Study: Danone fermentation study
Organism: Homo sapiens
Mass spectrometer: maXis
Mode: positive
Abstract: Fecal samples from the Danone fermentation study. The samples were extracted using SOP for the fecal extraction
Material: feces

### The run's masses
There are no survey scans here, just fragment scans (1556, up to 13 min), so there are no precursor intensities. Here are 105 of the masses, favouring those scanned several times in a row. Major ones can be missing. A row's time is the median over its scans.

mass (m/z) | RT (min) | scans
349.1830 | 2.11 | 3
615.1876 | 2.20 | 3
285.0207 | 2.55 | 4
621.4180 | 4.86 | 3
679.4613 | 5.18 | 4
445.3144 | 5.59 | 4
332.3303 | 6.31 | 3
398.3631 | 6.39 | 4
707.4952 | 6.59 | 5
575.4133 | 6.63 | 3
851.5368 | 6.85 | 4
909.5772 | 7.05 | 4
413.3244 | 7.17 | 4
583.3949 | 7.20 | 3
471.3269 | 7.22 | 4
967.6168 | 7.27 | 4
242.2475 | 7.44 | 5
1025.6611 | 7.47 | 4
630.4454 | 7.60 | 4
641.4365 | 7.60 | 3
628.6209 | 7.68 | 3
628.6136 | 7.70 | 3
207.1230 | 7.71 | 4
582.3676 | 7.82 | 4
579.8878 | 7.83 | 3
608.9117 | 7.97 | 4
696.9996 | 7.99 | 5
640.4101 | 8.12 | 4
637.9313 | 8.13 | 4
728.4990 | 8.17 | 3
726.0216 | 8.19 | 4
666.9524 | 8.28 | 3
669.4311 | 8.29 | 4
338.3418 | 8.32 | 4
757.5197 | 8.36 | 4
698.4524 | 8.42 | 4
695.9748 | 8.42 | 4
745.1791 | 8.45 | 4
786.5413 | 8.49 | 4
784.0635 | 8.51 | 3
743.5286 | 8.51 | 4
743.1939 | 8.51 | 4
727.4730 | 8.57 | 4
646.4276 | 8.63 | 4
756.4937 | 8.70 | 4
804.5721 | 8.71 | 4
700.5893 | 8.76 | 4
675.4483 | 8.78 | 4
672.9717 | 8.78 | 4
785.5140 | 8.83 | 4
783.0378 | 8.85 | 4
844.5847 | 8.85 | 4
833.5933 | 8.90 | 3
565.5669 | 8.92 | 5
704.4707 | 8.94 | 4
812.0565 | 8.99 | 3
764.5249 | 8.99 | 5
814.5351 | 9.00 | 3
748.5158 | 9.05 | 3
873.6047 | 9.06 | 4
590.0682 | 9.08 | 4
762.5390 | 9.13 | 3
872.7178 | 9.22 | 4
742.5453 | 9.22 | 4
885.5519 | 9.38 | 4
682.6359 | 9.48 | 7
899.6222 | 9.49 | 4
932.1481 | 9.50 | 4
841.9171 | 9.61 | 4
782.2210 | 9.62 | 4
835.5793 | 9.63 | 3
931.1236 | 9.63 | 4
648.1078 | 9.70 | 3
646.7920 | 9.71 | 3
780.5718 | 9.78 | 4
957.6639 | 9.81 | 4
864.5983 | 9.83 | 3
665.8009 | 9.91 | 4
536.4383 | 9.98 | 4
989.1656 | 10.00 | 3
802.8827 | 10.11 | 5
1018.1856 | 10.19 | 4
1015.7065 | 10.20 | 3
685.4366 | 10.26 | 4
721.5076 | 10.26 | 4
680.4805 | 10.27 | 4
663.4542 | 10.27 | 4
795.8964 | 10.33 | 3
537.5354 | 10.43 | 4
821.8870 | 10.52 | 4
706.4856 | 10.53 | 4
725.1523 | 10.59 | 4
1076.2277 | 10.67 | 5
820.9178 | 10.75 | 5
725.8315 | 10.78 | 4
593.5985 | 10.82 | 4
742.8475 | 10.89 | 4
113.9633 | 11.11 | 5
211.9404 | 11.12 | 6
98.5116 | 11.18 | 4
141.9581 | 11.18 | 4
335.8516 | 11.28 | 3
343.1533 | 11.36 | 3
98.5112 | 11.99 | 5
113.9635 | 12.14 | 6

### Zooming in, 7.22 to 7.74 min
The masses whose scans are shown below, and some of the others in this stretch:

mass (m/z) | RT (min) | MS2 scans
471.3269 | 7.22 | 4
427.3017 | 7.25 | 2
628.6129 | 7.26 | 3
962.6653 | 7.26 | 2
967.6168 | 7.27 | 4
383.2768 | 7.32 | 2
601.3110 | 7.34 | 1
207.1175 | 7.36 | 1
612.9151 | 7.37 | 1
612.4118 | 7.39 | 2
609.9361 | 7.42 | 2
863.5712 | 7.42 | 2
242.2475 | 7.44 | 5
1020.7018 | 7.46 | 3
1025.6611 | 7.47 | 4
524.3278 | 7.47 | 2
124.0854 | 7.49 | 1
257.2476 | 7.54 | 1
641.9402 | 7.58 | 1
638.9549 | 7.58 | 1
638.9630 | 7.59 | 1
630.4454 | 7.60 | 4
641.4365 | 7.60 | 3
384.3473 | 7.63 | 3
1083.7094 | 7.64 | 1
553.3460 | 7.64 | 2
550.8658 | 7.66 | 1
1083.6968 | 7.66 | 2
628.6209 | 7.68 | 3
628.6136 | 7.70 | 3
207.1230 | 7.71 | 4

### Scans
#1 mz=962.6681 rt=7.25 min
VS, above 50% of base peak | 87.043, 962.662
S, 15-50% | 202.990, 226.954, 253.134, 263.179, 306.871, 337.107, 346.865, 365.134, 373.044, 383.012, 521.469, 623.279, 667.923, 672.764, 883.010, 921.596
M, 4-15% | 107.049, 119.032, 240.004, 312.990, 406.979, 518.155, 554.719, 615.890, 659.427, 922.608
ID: Fragments with one fitting formula: 107.049 C7H7O+, 87.043 C4H7O2+.

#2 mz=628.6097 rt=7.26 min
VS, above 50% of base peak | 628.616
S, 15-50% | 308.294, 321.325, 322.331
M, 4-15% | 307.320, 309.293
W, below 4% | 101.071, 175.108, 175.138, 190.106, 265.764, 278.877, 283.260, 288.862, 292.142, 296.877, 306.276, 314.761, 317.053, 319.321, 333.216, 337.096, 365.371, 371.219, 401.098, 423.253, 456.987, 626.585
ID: Ion formula probably C41H78N3O+. This scan alone may not settle the call. Estimated probability 0.69.
Assigned peaks: 628.616 C41H78N3O+ (precursor); 321.325 C21H41N2+; 308.294 C20H38NO+; 101.071 C4H9N2O+
Possible structures for C41H78N3O [M]+ (probability): CCCCCCCCC=CCCCCCCCC(=O)NCC[N+]1(C)CCN=C1CCCCCCCC=CCCCCCCCC: 0.26; CCCCCCCCCCCCCCCC=CC(=O)NCC[N+]1(C)CCN=C1C=CCCCCCCCCCCCCCCC: 0.05; none of these: 0.69

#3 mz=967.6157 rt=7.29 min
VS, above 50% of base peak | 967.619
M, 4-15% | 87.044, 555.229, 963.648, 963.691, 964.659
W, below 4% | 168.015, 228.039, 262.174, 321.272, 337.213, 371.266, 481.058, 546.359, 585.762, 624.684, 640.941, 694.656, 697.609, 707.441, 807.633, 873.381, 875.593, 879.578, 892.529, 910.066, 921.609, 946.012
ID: Losses from the precursor: CH2O2 to 921.609. Fragments with one fitting formula: 87.044 C4H7O2+.

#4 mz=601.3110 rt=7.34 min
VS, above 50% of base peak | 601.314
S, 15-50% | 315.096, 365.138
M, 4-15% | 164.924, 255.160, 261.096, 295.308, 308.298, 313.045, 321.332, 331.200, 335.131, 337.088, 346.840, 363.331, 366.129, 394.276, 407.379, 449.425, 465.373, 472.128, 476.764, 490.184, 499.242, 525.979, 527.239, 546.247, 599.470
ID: The ion is C28H51NaO10P+. This scan alone may not settle the call.

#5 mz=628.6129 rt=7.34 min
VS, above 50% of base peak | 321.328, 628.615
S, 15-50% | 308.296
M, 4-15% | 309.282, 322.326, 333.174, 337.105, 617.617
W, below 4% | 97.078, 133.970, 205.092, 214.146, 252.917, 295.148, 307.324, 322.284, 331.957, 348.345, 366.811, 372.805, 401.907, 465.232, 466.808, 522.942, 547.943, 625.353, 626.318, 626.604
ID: C41H78N3O+; most likely C41H78N3O as [M]+. No structure assigned.

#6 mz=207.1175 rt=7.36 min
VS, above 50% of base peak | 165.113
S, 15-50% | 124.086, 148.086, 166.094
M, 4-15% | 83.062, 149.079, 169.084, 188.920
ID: No confident match or formula.

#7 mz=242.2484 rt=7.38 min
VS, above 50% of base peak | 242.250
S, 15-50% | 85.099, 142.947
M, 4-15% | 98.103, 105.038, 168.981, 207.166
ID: Ion formula probably C15H32NO+. This scan alone may not settle the call.

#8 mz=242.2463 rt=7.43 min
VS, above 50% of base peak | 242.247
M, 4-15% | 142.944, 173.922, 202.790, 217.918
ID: Ion formula probably C15H32NO+. This scan alone may not settle the call.

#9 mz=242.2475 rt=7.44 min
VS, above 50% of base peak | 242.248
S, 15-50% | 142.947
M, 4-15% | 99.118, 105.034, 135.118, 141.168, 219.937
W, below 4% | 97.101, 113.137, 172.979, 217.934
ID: Ion formula probably C15H32NO+. This scan alone may not settle the call.

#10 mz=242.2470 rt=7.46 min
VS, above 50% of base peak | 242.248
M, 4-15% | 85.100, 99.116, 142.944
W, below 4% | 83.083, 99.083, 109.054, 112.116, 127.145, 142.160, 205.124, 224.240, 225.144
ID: Ion formula probably C15H32NO+.

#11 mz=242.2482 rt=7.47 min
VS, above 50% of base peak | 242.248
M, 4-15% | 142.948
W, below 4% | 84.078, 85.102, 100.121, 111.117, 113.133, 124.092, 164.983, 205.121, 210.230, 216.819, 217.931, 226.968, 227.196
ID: The ion is C15H32NO+. This scan alone may not settle the call.

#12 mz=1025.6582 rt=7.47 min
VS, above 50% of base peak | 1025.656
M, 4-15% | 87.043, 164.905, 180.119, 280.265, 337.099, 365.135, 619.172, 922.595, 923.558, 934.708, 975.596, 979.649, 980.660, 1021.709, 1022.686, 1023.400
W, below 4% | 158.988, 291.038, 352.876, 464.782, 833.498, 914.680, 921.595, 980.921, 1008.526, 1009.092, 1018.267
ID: Losses from the precursor: CH2O2 to 979.649. Fragments with one fitting formula: 87.043 C4H7O2+.

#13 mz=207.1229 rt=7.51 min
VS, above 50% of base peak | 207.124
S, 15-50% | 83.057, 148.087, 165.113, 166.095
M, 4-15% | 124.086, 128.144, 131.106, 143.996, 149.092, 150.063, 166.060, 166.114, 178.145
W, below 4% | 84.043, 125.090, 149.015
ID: The ion is C10H15N4O+. This scan alone may not settle the call.

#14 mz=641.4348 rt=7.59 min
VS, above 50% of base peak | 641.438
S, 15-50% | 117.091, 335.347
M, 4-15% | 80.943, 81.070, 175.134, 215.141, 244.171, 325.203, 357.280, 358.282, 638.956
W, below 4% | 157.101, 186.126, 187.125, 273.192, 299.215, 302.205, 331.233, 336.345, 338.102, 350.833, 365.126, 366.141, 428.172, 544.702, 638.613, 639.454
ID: Fragments with one fitting formula: 157.101 C12H13+, 117.091 C6H13O2+, 81.070 C6H9+.

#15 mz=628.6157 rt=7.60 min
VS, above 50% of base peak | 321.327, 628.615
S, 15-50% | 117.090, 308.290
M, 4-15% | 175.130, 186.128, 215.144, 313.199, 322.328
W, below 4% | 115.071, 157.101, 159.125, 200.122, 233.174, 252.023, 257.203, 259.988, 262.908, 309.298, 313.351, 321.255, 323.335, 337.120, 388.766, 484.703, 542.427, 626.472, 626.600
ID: C41H78N3O+; most likely C41H78N3O as [M]+. No structure assigned. Estimated probability 0.75.
Assigned peaks: 628.615 C41H78N3O+ (precursor); 321.327 C21H41N2+; 186.128 C13H16N+; 157.101 C12H13+
Possible structures for C41H78N3O [M]+ (probability): CCCCCCCCC=CCCCCCCCC(=O)NCC[N+]1(C)CCN=C1CCCCCCCC=CCCCCCCCC: 0.48; CCCCCCCCCCCCCCCC=CC(=O)NCC[N+]1(C)CCN=C1C=CCCCCCCCCCCCCCCC: 0.07; none of these: 0.45

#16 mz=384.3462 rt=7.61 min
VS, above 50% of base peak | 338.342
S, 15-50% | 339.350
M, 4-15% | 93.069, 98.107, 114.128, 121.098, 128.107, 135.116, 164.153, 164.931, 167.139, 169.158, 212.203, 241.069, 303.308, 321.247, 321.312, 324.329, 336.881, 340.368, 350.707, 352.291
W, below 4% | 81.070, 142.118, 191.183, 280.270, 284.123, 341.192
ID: C23H46NO3+; most likely C23H45NO3 as [M+H]+. No structure assigned. Estimated probability 0.80.
Assigned peaks: 338.342 C22H44NO+ loss of CH2O2; 169.158 C11H21O+; 135.116 C10H15+; 128.107 C7H14NO+; 114.128 C7H16N+; 93.069 C7H9+
Possible structures for C23H45NO3 [M+H]+ (probability): 2-amino-8-oxotricosanoic acid, CCCCCCCCCCCCCCCC(=O)CCCCCC(N)C(=O)O: 0.14; none of these: 0.86

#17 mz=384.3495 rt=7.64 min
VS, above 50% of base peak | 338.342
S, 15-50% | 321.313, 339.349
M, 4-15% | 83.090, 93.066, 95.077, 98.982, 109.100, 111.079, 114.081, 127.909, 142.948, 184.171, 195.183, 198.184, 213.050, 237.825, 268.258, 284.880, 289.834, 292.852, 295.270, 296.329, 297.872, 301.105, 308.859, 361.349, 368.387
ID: The ion is C23H46NO3+. This scan alone may not settle the call. Estimated probability 0.97.
Assigned peaks: 338.342 C22H44NO+ loss of CH2O2; 198.184 C12H24NO+

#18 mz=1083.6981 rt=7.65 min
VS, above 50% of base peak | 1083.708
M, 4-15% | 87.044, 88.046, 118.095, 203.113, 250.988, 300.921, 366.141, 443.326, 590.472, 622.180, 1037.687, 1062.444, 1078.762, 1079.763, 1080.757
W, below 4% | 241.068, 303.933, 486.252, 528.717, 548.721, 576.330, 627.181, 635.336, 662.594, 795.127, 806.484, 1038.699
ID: Losses from the precursor: CH2O2 to 1037.687. Fragments with one fitting formula: 87.044 C4H7O2+.

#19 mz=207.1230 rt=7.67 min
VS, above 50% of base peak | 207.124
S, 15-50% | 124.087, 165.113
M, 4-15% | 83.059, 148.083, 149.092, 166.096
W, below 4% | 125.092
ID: Ion formula probably C10H15N4O+. This scan alone may not settle the call. Estimated probability 0.87.
Assigned peaks: 207.124 C10H15N4O+ (precursor); 165.113 C8H13N4+ loss of C2H2O; 124.087 C6H10N3+ loss of C4H5NO

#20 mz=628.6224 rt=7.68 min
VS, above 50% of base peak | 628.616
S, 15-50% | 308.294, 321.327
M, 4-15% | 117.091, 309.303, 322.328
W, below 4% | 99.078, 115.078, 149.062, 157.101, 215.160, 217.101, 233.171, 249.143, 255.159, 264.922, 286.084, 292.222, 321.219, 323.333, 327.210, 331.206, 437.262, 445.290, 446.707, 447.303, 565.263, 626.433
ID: Fragments with one fitting formula: 157.101 C12H13+, 117.091 C6H13O2+.

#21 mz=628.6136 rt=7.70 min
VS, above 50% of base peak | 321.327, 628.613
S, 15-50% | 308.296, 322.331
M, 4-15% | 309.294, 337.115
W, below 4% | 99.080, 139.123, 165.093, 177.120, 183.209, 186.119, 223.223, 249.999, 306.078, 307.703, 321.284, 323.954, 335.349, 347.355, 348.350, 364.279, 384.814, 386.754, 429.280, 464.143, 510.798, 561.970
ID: Tentatively CCCCCCCCC=CCCCCCCCC(=O)NCC[N+]1(C)CCN=C1CCCCCCCC=CCCCCCCCC or a related isomer (C41H78N3O, [M]+). Estimated probability 0.51.
Assigned peaks: 628.613 C41H78N3O+ (precursor); 321.327 C21H41N2+; 308.296 C20H38NO+; 139.123 C8H15N2+; 99.080 C6H11O+
Possible structures for C41H78N3O [M]+ (probability): CCCCCCCCC=CCCCCCCCC(=O)NCC[N+]1(C)CCN=C1CCCCCCCC=CCCCCCCCC: 0.40; none of these: 0.60

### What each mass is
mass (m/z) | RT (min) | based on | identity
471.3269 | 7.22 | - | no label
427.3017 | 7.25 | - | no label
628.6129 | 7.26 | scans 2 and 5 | probably C41H78N3O [M]+
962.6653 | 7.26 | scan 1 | no label
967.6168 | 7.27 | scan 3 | no label
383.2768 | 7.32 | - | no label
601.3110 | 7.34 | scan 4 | probably C28H51NaO10P+
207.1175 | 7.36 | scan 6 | no label
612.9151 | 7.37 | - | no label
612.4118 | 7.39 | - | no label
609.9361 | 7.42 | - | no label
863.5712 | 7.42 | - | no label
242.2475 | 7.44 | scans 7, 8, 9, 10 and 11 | tentatively C15H32NO+
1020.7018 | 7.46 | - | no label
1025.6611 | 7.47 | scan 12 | no label
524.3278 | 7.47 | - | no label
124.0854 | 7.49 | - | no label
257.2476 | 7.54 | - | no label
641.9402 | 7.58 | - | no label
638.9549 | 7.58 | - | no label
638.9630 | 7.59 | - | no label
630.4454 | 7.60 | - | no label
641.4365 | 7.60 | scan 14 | no label
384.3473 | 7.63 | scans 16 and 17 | probably C23H45NO3 [M+H]+
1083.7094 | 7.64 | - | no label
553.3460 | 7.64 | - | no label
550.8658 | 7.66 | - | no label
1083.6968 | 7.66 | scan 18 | no label
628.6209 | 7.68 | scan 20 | no label
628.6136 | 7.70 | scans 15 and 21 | tentatively CCCCCCCCC=CCCCCCCCC(=O)NCC[N+]1(C)CCN=C1CCCCCCCC=CCCCCCCCC or an isomer, C41H78N3O [M]+, usually a lab contaminant
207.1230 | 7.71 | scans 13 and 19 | probably C10H15N4O+